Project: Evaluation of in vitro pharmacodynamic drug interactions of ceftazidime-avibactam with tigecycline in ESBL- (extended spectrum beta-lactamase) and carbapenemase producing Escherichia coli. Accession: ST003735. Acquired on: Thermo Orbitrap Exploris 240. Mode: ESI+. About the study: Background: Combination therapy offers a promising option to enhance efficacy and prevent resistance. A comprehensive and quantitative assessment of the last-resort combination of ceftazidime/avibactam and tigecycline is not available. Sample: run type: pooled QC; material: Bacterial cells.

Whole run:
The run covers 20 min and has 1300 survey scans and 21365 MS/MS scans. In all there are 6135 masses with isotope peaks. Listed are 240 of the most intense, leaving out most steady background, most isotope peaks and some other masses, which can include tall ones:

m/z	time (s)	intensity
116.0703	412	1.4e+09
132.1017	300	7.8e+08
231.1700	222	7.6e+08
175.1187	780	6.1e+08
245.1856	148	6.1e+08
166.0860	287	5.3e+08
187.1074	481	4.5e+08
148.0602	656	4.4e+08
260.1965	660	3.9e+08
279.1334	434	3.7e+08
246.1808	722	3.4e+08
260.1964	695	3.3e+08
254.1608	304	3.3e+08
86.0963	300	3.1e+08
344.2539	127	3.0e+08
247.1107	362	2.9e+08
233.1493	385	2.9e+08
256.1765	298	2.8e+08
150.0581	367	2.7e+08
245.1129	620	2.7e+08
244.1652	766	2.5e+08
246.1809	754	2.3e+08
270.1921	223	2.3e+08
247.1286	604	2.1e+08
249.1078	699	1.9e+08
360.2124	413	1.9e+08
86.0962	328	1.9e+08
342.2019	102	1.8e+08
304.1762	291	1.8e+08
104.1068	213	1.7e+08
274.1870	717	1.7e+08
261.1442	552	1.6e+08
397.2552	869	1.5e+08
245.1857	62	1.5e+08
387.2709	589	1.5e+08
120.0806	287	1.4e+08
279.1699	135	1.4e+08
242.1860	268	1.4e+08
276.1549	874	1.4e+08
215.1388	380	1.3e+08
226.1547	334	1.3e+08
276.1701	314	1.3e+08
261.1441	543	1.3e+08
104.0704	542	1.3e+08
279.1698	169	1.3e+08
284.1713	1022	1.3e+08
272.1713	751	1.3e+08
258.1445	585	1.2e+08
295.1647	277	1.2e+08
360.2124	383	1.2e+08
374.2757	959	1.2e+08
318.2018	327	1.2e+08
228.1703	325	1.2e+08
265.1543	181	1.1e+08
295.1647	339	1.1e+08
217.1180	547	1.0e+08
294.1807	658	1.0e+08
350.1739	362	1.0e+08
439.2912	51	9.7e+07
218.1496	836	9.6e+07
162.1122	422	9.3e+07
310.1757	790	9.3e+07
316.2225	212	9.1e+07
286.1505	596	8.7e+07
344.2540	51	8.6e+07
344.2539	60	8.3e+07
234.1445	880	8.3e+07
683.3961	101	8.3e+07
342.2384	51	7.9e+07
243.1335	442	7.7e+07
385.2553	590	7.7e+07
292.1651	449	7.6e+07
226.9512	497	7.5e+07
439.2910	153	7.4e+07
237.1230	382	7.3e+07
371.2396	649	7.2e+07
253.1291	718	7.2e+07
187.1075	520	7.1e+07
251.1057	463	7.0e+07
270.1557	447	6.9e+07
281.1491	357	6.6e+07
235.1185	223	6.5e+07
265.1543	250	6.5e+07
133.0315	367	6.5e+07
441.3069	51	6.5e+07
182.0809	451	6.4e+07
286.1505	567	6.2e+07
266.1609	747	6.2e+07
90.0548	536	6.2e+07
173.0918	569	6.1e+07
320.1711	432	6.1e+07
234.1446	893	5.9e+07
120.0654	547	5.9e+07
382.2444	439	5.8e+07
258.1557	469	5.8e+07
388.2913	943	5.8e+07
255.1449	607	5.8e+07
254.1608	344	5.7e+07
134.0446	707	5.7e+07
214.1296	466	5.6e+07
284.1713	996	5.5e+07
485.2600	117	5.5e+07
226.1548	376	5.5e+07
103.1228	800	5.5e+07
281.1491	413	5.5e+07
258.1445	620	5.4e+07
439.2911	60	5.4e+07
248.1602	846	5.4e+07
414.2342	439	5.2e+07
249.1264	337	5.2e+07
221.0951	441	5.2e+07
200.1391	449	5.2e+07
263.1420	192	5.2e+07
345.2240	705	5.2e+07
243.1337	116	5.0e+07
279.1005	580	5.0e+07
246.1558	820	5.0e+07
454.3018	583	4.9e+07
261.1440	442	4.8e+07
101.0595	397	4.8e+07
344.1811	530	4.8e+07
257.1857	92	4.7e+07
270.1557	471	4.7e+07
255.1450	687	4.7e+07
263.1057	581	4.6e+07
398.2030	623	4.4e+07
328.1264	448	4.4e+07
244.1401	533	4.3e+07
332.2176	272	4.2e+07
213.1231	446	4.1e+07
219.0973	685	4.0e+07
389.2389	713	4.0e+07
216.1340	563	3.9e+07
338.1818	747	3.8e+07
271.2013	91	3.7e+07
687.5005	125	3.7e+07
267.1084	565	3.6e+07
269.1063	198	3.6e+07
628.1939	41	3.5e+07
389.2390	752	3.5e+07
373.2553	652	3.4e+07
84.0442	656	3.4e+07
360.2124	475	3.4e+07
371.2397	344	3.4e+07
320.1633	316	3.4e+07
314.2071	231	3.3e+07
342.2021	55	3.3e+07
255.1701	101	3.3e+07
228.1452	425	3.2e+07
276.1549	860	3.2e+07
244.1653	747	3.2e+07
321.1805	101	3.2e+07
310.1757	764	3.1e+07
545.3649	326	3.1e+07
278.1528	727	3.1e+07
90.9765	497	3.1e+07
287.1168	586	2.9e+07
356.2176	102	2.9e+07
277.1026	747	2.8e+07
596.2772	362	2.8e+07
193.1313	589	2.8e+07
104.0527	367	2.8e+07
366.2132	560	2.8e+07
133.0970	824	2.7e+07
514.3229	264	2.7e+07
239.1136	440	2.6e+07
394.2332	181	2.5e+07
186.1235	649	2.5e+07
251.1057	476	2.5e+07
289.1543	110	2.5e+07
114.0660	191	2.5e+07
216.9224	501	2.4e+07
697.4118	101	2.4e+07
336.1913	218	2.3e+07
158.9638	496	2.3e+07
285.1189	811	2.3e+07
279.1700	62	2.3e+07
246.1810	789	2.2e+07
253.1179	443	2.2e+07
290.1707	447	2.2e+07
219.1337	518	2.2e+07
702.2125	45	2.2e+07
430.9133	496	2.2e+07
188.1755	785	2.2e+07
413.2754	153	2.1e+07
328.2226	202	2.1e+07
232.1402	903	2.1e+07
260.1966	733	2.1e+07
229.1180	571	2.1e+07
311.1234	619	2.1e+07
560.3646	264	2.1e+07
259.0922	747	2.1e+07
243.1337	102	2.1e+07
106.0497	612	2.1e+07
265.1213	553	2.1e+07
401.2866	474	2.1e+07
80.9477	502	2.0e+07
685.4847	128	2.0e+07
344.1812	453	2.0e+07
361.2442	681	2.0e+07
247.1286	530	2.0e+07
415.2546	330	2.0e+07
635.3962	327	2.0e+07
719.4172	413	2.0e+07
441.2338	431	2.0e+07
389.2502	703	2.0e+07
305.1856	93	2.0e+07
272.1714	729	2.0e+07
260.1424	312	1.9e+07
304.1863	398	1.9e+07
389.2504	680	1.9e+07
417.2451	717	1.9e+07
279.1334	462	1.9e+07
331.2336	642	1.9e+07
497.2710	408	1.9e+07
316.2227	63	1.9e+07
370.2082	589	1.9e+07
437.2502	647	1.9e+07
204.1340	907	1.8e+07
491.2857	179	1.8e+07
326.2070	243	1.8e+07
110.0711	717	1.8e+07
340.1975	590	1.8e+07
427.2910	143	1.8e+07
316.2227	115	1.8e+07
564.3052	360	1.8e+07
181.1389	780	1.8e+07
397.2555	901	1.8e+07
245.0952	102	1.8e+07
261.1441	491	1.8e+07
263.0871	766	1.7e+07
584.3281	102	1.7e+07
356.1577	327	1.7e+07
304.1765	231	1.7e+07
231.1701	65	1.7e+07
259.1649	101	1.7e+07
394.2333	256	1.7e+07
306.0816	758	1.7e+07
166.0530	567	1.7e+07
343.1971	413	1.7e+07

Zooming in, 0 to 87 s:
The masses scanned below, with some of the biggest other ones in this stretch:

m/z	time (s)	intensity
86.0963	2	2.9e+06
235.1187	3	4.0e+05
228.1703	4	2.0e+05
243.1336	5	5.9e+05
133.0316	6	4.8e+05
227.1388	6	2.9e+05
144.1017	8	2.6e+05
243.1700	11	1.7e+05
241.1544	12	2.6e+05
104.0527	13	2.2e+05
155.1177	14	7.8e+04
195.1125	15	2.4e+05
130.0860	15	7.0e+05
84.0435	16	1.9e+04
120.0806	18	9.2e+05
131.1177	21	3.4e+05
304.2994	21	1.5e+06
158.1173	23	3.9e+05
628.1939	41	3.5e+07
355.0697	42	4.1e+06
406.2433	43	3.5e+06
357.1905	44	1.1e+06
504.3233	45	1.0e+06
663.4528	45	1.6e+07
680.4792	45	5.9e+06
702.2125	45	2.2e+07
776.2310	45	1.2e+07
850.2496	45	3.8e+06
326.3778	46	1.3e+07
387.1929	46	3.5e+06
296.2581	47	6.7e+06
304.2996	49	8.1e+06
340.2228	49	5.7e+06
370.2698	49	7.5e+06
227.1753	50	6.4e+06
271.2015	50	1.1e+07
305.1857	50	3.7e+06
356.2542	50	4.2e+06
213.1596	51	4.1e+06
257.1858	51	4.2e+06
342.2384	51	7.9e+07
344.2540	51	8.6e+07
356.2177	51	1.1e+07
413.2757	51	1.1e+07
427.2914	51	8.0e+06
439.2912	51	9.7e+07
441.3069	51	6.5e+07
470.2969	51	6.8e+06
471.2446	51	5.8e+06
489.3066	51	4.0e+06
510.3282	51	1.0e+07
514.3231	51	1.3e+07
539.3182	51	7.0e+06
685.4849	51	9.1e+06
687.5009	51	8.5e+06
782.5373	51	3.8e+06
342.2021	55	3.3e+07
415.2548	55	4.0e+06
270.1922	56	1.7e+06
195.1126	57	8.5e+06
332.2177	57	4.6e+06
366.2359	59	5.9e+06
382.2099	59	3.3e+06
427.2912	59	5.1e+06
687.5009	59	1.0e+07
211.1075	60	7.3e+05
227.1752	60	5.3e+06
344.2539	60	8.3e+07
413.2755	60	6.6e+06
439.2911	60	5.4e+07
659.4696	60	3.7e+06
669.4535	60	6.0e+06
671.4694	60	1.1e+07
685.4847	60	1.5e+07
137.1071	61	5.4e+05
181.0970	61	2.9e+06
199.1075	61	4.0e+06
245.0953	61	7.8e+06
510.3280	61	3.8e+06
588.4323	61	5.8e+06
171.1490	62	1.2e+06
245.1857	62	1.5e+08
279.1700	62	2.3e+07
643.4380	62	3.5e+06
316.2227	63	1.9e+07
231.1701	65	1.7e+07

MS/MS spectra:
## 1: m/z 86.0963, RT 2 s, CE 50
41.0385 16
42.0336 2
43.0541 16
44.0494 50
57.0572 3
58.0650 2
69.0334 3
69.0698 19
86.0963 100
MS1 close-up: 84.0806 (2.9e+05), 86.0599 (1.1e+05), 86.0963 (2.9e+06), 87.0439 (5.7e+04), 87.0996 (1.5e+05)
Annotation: The ion is C5H12N+. Possibly formed in the source.
Peaks:
  41.0385 C3H5+
  43.0541 C3H7+
  44.0494 C2H6N+
  58.0650 C3H8N+
  69.0698 C5H9+
  86.0963 C5H12N+ precursor

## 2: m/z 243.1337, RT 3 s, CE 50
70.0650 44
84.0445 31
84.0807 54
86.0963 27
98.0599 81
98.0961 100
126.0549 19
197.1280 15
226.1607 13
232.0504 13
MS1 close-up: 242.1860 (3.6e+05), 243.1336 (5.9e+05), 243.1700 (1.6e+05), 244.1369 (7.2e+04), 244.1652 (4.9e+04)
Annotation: The ion is C11H19N2O4+.
Peaks:
  70.0650 C4H8N+
  84.0445 C4H6NO+
  84.0807 C5H10N+
  86.0963 C5H12N+
  98.0599 C5H8NO+
  98.0961 C6H12N+
  126.0549 C6H8NO2+
  197.1280 C10H17N2O2+

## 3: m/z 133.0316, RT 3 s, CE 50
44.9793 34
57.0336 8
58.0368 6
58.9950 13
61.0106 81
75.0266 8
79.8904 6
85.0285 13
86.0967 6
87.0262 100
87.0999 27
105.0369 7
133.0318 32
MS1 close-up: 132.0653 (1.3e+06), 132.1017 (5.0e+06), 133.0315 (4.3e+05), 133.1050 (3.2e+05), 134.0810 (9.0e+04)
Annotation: The ion is C5H9O2S+.
Peaks:
  44.9793 CHS+
  57.0336 C3H5O+
  58.9950 C2H3S+
  61.0106 C2H5S+
  75.0266 C3H7S+
  85.0285 C4H5O2+
  87.0262 C4H7S+
  105.0369 C4H9OS+
  133.0318 C5H9O2S+ precursor

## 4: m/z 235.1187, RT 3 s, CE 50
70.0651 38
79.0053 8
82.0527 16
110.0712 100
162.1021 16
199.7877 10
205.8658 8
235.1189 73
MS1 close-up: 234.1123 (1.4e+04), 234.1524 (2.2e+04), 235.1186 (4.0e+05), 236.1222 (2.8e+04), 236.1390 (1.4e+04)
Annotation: The ion is C11H15N4O2+.
Peaks:
  70.0651 C4H8N+
  110.0712 C5H8N3+
  162.1021 C9H12N3+
  235.1189 C11H15N4O2+ precursor

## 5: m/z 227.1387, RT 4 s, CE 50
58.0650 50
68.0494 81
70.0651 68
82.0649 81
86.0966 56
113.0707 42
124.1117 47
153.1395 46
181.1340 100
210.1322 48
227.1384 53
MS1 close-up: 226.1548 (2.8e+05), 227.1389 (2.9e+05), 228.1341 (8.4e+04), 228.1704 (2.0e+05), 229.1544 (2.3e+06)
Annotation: Ion C11H19N2O3+, likely [M+H]+ of C11H18N2O3; structure open.
Ranked candidates for C11H18N2O3 [M+H]+:
  cyclo(L-Leu-L-4-Hyp), CC(C)CC1NC(=O)C2CC(O)CN2C1=O (12%)
  CC(C)CC1NC(=O)C2C(O)CCN2C1=O (10%)
  CCC(C)C1NC(=O)C2C(O)CCN2C1=O (7%)
  CCC(C)C1NC(=O)C2CCC(O)N2C1=O (4%)
  Staphyloamide A, CCC(C)C1NC(=O)C2(O)CCCN2C1=O (4%)
  not listed (63%)
Peaks:
  58.0650 C3H8N+
  68.0494 C4H6N+
  70.0651 C4H8N+
  82.0649 C5H8N+
  86.0966 C5H12N+
  113.0707 C5H9N2O+
  124.1117 C8H14N+
  153.1395 C9H17N2+
  181.1340 C10H17N2O+
  227.1384 C11H19N2O3+ precursor

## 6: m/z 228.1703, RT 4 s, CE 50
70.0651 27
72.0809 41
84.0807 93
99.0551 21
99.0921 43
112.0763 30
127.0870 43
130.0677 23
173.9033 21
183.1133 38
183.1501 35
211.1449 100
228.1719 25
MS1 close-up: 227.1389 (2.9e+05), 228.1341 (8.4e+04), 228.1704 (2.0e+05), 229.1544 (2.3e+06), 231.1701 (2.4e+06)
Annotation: The ion is C11H22N3O2+.
Peaks:
  70.0651 C4H8N+
  72.0809 C4H10N+
  84.0807 C5H10N+
  99.0551 C4H7N2O+
  99.0921 C5H11N2+
  112.0763 C6H10NO+
  127.0870 C6H11N2O+
  183.1133 C9H15N2O2+
  211.1449 C11H19N2O2+
  228.1719 C11H22N3O2+ precursor

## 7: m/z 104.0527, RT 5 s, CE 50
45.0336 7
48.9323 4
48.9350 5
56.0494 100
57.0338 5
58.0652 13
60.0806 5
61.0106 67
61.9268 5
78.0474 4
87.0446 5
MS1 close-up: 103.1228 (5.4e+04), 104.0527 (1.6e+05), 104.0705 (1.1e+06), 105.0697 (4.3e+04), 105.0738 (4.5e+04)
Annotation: Ion C4H10NS+, likely [M+H]+ of C4H9NS; structure open.
Ranked candidates for C4H9NS [M+H]+:
  CSCCC=N (in silico) (17%)
  1-(methylsulfanylmethyl)aziridine, CSCN1CC1 (10%)
  N-(methylsulfanylmethyl)ethenamine, C=CNCSC (5%)
  not listed (68%)
Peaks:
  56.0494 C3H6N+
  58.0652 C3H8N+
  60.0806 C3H10N+
  61.0106 C2H5S+

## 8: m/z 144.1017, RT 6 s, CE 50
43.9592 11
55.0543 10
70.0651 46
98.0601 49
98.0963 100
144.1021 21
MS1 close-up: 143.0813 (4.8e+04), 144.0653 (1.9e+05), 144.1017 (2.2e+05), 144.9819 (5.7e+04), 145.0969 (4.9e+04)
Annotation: The ion is C7H14NO2+.
Peaks:
  55.0543 C4H7+
  70.0651 C4H8N+
  98.0601 C5H8NO+
  98.0963 C6H12N+
  144.1021 C7H14NO2+ precursor

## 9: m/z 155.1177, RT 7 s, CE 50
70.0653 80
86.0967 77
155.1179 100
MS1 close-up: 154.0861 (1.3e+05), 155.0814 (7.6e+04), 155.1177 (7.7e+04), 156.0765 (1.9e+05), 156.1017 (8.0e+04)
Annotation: The ion is C8H15N2O+.
Peaks:
  70.0653 C4H8N+
  86.0967 C5H12N+
  155.1179 C8H15N2O+ precursor

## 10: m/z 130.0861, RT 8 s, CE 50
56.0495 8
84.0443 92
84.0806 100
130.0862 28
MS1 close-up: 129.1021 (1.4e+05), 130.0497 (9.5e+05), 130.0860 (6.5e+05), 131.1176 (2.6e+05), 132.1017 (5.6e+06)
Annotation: Ion C6H12NO2+, likely [M+H]+ of C6H11NO2; structure open. Likely class: Carboxylic acids and derivatives.
Ranked candidates for C6H11NO2 [M+H]+:
  Pipecolic acid, O=C(O)C1CCCCN1 (35%)
  not listed (65%)
Peaks:
  56.0495 C3H6N+
  84.0443 C4H6NO+
  84.0806 C5H10N+
  130.0862 C6H12NO2+ precursor

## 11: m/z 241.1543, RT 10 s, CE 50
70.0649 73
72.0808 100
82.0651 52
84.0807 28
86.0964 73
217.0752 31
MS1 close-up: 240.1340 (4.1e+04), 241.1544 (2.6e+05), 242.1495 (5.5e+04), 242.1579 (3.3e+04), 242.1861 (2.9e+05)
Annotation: The ion is C12H21N2O3+.
Peaks:
  70.0649 C4H8N+
  72.0808 C4H10N+
  82.0651 C5H8N+
  84.0807 C5H10N+
  86.0964 C5H12N+

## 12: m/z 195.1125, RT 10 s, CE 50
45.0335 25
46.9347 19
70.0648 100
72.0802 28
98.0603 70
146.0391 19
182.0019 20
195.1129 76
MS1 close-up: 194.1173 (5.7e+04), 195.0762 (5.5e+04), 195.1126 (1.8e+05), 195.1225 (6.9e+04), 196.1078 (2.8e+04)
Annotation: The ion is C10H15N2O2+.
Peaks:
  45.0335 C2H5O+
  70.0648 C4H8N+
  72.0802 C4H10N+
  98.0603 C5H8NO+
  195.1129 C10H15N2O2+ precursor

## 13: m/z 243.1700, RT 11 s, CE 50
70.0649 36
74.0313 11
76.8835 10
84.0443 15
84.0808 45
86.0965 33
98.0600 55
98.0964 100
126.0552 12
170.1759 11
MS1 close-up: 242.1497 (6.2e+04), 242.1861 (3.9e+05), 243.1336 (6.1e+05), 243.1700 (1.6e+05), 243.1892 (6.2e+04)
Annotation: The ion is C12H23N2O3+.
Peaks:
  70.0649 C4H8N+
  84.0443 C4H6NO+
  84.0808 C5H10N+
  86.0965 C5H12N+
  98.0600 C5H8NO+
  98.0964 C6H12N+
  126.0552 C6H8NO2+

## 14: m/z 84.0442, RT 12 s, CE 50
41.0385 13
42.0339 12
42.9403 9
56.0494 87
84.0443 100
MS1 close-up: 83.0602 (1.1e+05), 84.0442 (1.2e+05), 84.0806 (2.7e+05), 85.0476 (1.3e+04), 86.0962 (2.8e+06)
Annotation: The ion is C4H6NO+.
Peaks:
  41.0385 C3H5+
  42.0339 C2H4N+
  56.0494 C3H6N+
  84.0443 C4H6NO+ precursor

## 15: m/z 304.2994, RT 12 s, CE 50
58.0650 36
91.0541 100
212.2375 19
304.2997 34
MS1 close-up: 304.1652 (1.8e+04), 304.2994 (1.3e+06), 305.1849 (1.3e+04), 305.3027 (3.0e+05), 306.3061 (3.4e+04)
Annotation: Benzododecinium, CCCCCCCCCCCC[N+](C)(C)Cc1ccccc1 or a close isomer (C21H38N, [M]+).
Peaks:
  58.0650 C3H8N+
  91.0541 C7H7+
  212.2375 C14H30N+
  304.2997 C21H38N+ precursor

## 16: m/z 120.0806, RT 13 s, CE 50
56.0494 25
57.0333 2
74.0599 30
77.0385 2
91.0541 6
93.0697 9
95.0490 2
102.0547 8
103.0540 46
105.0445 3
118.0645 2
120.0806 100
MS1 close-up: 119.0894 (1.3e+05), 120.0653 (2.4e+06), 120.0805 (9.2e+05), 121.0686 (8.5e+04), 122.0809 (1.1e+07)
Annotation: The ion is C8H10N+. Possibly formed in the source.
Peaks:
  56.0494 C3H6N+
  91.0541 C7H7+
  93.0697 C7H9+
  103.0540 C8H7+
  120.0806 C8H10N+ precursor

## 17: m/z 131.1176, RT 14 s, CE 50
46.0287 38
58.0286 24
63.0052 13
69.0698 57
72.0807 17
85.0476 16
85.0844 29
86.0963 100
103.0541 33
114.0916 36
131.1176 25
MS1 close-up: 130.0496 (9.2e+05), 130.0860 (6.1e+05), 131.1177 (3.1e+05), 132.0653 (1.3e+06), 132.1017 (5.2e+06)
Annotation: Ion C6H15N2O+, likely [M+H]+ of C6H14N2O; structure open. Likely class: Carboxylic acids and derivatives.
Ranked candidates for C6H14N2O [M+H]+:
  N-(5-aminopentyl)formamide, NCCCCCNC=O (45%)
  not listed (55%)
Peaks:
  46.0287 CH4NO+
  58.0286 C2H4NO+
  69.0698 C5H9+
  72.0807 C4H10N+
  86.0963 C5H12N+
  114.0916 C6H12NO+
  131.1176 C6H15N2O+ precursor

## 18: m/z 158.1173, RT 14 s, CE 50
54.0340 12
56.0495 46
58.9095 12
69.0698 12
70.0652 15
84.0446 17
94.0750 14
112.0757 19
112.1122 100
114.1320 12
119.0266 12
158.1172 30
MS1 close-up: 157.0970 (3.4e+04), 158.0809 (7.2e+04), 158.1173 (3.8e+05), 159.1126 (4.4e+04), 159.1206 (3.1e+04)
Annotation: Ion C8H16NO2+, likely [M+H]+ of C8H15NO2; structure open. Likely class: Carboxylic acids and derivatives.
Ranked candidates for C8H15NO2 [M+H]+:
  2-(ethenylamino)-4-methylpentanoic acid, C=CNC(CC(C)C)C(=O)O (14%)
  2-methyl-4-(2-methylpropyl)-1,3-oxazolidin-5-one, CC(C)CC1NC(C)OC1=O (9%)
  2-(pentylideneamino)propanoic acid, CCCCC=NC(C)C(=O)O (6%)
  C=CNC(C(=O)O)C(C)CC (in silico) (5%)
  not listed (66%)
Peaks:
  54.0340 C3H4N+
  56.0495 C3H6N+
  69.0698 C5H9+
  70.0652 C4H8N+
  84.0446 C4H6NO+
  112.0757 C6H10NO+
  112.1122 C7H14N+
  158.1172 C8H16NO2+ precursor

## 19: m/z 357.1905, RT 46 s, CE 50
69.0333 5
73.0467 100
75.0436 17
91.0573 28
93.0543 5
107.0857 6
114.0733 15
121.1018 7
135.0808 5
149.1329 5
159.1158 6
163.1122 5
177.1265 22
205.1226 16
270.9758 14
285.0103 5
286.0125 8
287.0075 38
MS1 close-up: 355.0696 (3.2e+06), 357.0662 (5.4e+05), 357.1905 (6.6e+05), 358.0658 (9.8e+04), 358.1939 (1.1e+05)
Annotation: The ion is C18H29O7+. A better scan would help confirm this. Some main peaks are unassigned, so the spectrum may be mixed.

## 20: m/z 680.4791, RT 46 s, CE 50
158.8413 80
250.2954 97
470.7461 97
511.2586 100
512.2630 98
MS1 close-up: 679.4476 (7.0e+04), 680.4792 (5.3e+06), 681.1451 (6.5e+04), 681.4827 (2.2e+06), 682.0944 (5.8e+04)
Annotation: Ion formula probably C42H67NO4P+. A better scan would help confirm this. Some main peaks are unassigned, so the spectrum may be mixed.

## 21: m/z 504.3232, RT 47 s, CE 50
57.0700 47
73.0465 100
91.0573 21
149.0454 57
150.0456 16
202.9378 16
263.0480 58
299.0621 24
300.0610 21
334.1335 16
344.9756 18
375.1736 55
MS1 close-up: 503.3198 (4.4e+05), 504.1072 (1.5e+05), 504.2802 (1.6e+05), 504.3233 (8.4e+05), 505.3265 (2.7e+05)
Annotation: Fragments with one fitting formula: 149.0454 C6H5N4O+, 57.0700 C4H9+. Formula: undetermined. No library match.

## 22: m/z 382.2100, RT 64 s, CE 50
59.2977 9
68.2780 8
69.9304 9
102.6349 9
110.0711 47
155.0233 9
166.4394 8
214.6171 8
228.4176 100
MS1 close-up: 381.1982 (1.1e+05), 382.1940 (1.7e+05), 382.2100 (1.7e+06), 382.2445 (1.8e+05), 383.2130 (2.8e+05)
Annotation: The ion is C17H33KN3O4+. Another ion of the same compound would help confirm this. Some main peaks are unassigned, so the spectrum may be mixed.

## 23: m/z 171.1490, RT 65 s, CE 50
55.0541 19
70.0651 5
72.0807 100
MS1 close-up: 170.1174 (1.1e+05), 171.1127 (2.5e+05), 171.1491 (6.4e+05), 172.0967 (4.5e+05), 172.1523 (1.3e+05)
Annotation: Ion C9H19N2O+, likely [M+H]+ of C9H18N2O; structure open.
Ranked candidates for C9H18N2O [M+H]+:
  CC(C)C(N)C(=O)N1CCCC1 (27%)
  not listed (73%)
Peaks:
  55.0541 C4H7+
  70.0651 C4H8N+
  72.0807 C4H10N+

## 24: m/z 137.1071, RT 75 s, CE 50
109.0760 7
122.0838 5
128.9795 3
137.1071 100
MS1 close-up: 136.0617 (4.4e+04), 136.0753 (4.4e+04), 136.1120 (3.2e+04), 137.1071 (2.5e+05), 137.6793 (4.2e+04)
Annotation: Ion C8H13N2+, likely [M+H]+ of C8H12N2; structure open.
Ranked candidates for C8H12N2 [M+H]+:
  2-ethyl-3,5-dimethylpyrazine, CCc1ncc(C)nc1C (41%)
  3-Ethyl-2,5-dimethylpyrazine, CCc1nc(C)cnc1C (23%)
  2,3-Diethylpyrazine, CCc1nccnc1CC (4%)
  not listed (32%)
Peaks:
  109.0760 C6H9N2+
  122.0838 C7H10N2+•
  137.1071 C8H13N2+ precursor

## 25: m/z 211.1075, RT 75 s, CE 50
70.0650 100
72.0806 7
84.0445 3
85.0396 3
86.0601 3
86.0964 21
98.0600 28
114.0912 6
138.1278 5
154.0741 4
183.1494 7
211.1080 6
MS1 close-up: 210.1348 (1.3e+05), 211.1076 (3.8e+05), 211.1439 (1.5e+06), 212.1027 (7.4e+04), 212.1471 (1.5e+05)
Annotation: Ion C10H15N2O3+, likely [M+H]+ of C10H14N2O3; structure open.
Ranked candidates for C10H14N2O3 [M+H]+:
  Cyclic-Pro-hyp, O=C1C2CC(O)CN2C(=O)C2CCCN12 (35%)
  not listed (65%)
Peaks:
  70.0650 C4H8N+
  72.0806 C4H10N+
  86.0964 C5H12N+
  98.0600 C5H8NO+
  114.0912 C6H12NO+
  211.1080 C10H15N2O3+ precursor

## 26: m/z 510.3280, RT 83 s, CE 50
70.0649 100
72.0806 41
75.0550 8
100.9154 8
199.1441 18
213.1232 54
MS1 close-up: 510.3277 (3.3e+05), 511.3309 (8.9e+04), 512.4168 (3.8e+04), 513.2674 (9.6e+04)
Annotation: The ion is C25H44N5O6+. Likely class: Polypeptides.
Peaks:
  70.0649 C4H8N+
  72.0806 C4H10N+
  75.0550 C2H7N2O+
  199.1441 C10H19N2O2+
  213.1232 C10H17N2O3+

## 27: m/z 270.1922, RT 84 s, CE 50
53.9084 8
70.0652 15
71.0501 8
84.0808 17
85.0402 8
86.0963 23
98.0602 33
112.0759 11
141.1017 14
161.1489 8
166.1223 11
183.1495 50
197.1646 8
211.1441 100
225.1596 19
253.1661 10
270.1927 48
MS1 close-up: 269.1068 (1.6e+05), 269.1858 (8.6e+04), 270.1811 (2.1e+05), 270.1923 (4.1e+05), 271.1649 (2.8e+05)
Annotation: Ion C12H24N5O2+, likely [M+H]+ of C12H23N5O2; structure open.
Ranked candidates for C12H23N5O2 [M+H]+:
  cyclo(L-Leu-Arg), CC(C)CC1NC(=O)C(CCCNC(=N)N)NC1=O (44%)
  CCC(C)C1NC(=O)C(CCCNC(=N)N)NC1=O (in silico) (7%)
  not listed (49%)
Peaks:
  70.0652 C4H8N+
  84.0808 C5H10N+
  85.0402 C3H5N2O+
  86.0963 C5H12N+
  98.0602 C5H8NO+
  112.0759 C6H10NO+
  141.1017 C7H13N2O+
  166.1223 C10H16NO+
  183.1495 C10H19N2O+
  197.1646 C11H21N2O+
  211.1441 C11H19N2O2+
  253.1661 C12H21N4O2+
  270.1927 C12H24N5O2+ precursor

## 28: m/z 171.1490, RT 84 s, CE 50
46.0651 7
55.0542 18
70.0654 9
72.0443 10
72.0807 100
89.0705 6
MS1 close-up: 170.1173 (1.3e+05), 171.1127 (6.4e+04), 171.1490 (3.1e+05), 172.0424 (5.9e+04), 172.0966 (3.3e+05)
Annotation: The ion is C9H19N2O+. Likely class: Carboxylic acids and derivatives.
Peaks:
  46.0651 C2H8N+
  55.0542 C4H7+
  70.0654 C4H8N+
  72.0443 C3H6NO+
  72.0807 C4H10N+
  89.0705 C3H9N2O+

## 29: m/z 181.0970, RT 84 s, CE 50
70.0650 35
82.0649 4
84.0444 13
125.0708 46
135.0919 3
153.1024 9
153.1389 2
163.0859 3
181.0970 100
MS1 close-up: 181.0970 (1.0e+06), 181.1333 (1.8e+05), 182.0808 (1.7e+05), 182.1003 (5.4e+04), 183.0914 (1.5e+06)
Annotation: The ion is C9H13N2O2+.
Peaks:
  70.0650 C4H8N+
  82.0649 C5H8N+
  84.0444 C4H6NO+
  125.0708 C6H9N2O+
  135.0919 C8H11N2+
  153.1024 C8H13N2O+
  163.0859 C9H11N2O+
  181.0970 C9H13N2O2+ precursor

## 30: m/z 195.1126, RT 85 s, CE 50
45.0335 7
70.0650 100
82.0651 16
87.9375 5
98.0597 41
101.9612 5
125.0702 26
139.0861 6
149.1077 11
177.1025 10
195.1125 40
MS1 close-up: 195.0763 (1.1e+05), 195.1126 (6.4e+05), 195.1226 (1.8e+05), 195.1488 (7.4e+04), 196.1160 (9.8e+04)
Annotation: Ion C10H15N2O2+, likely [M+H]+ of C10H14N2O2; structure open.
Ranked candidates for C10H14N2O2 [M+H]+:
  O=C1C2CCCN2C(=O)C2CCCN12 (29%)
  C=CCC1NC(=O)C2CCCN2C1=O (5%)
  O=C1NC2(CCC2)C(=O)N2CCCC12 (4%)
  not listed (62%)
Peaks:
  45.0335 C2H5O+
  70.0650 C4H8N+
  82.0651 C5H8N+
  98.0597 C5H8NO+
  125.0702 C6H9N2O+
  139.0861 C7H11N2O+
  149.1077 C9H13N2+
  177.1025 C10H13N2O+
  195.1125 C10H15N2O2+ precursor

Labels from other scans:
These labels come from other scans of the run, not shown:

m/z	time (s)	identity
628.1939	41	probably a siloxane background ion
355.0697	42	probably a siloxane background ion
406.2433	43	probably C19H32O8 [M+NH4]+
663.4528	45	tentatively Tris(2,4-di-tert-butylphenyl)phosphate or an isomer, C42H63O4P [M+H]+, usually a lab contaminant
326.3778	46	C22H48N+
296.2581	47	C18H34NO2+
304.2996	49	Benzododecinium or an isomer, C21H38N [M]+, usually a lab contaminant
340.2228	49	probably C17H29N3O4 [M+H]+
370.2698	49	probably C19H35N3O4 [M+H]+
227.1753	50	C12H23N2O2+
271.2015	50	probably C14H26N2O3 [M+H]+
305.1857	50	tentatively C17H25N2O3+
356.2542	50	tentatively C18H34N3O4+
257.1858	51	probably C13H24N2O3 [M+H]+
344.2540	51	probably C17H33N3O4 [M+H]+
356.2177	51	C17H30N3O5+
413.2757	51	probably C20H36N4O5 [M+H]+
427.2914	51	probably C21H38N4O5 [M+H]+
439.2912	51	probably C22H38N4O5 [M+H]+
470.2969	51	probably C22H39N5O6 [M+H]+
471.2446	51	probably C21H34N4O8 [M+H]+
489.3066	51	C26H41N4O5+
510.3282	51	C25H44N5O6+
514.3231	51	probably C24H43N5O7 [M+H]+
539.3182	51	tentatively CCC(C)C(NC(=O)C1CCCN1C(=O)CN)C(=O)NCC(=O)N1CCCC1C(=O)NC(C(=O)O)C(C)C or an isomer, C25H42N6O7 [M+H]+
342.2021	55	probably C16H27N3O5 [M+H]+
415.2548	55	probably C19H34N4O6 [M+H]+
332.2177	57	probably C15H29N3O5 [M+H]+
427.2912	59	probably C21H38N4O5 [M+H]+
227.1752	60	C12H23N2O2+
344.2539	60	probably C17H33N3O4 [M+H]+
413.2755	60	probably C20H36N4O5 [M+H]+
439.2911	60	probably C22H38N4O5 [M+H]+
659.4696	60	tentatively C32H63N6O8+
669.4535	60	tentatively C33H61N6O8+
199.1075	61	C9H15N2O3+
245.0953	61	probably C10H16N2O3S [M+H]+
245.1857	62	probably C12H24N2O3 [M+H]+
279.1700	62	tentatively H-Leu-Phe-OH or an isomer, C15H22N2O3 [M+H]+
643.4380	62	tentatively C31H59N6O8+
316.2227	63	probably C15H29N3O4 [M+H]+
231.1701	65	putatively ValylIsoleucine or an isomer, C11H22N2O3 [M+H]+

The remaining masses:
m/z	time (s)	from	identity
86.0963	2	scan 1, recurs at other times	C5H12N+ (perhaps background, or a peak's tail)
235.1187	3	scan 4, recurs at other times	C11H15N4O2+ (perhaps background, or a peak's tail)
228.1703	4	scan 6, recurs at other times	C11H22N3O2+ (perhaps background, or a peak's tail)
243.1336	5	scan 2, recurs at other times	C11H19N2O4+ (perhaps background, or a peak's tail)
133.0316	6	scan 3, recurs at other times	C5H9O2S+ (perhaps background, or a peak's tail)
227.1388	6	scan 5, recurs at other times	probably C11H18N2O3 [M+H]+ (perhaps background, or a peak's tail)
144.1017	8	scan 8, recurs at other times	C7H14NO2+ (perhaps background, or a peak's tail)
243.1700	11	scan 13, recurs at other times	C12H23N2O3+ (perhaps background, or a peak's tail)
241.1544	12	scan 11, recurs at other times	C12H21N2O3+ (perhaps background, or a peak's tail)
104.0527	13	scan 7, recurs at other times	probably C4H9NS [M+H]+ (perhaps background, or a peak's tail)
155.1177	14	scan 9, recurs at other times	C8H15N2O+ (perhaps background, or a peak's tail)
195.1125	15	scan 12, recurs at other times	C10H15N2O2+ (perhaps background, or a peak's tail)
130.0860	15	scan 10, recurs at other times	probably C6H11NO2 [M+H]+ (perhaps background, or a peak's tail)
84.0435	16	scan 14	C4H6NO+
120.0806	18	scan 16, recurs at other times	C8H10N+ (perhaps background, or a peak's tail)
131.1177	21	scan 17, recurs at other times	probably C6H14N2O [M+H]+ (perhaps background, or a peak's tail)
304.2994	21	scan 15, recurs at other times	Benzododecinium or an isomer, C21H38N [M]+, usually a lab contaminant (perhaps background, or a peak's tail)
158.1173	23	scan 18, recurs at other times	probably C8H15NO2 [M+H]+ (perhaps background, or a peak's tail)
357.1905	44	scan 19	probably C18H29O7+ (the spectrum may be mixed)
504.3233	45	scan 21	unknown
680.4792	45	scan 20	tentatively C42H67NO4P+ (the spectrum may be mixed)
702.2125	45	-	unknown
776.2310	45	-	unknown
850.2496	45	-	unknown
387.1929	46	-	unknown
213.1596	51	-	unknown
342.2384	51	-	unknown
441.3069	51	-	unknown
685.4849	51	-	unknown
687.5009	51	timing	probably [2M+H]+ of the molecule that gives 344.2540 (C17H33N3O4)
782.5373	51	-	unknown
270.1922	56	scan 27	probably C12H23N5O2 [M+H]+
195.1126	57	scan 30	probably C10H14N2O2 [M+H]+
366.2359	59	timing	probably [M+Na]+ of the molecule that gives 344.2539 (C17H33N3O4)
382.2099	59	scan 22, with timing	probably [M+K]+ of the molecule that gives 344.2539 (C17H33N3O4)
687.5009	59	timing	probably [2M+H]+ of the molecule that gives 344.2539 (C17H33N3O4)
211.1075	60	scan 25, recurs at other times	probably C10H14N2O3 [M+H]+ (perhaps background, or a peak's tail)
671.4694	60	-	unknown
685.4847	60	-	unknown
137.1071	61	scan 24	probably C8H12N2 [M+H]+
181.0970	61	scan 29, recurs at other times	C9H13N2O2+ (perhaps background, or a peak's tail)
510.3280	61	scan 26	C25H44N5O6+
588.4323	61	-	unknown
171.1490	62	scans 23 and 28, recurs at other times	probably C9H18N2O [M+H]+ (perhaps background, or a peak's tail)

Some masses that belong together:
- At 51 s, 2 masses probably come from one molecule, C17H33N3O4: 344.2540 [M+H]+ and 687.5009 [2M+H]+.
- At 60 s, 4 masses probably come from one molecule, C17H33N3O4: 344.2539 [M+H]+, 366.2359 [M+Na]+, 382.2099 [M+K]+ and 687.5009 [2M+H]+.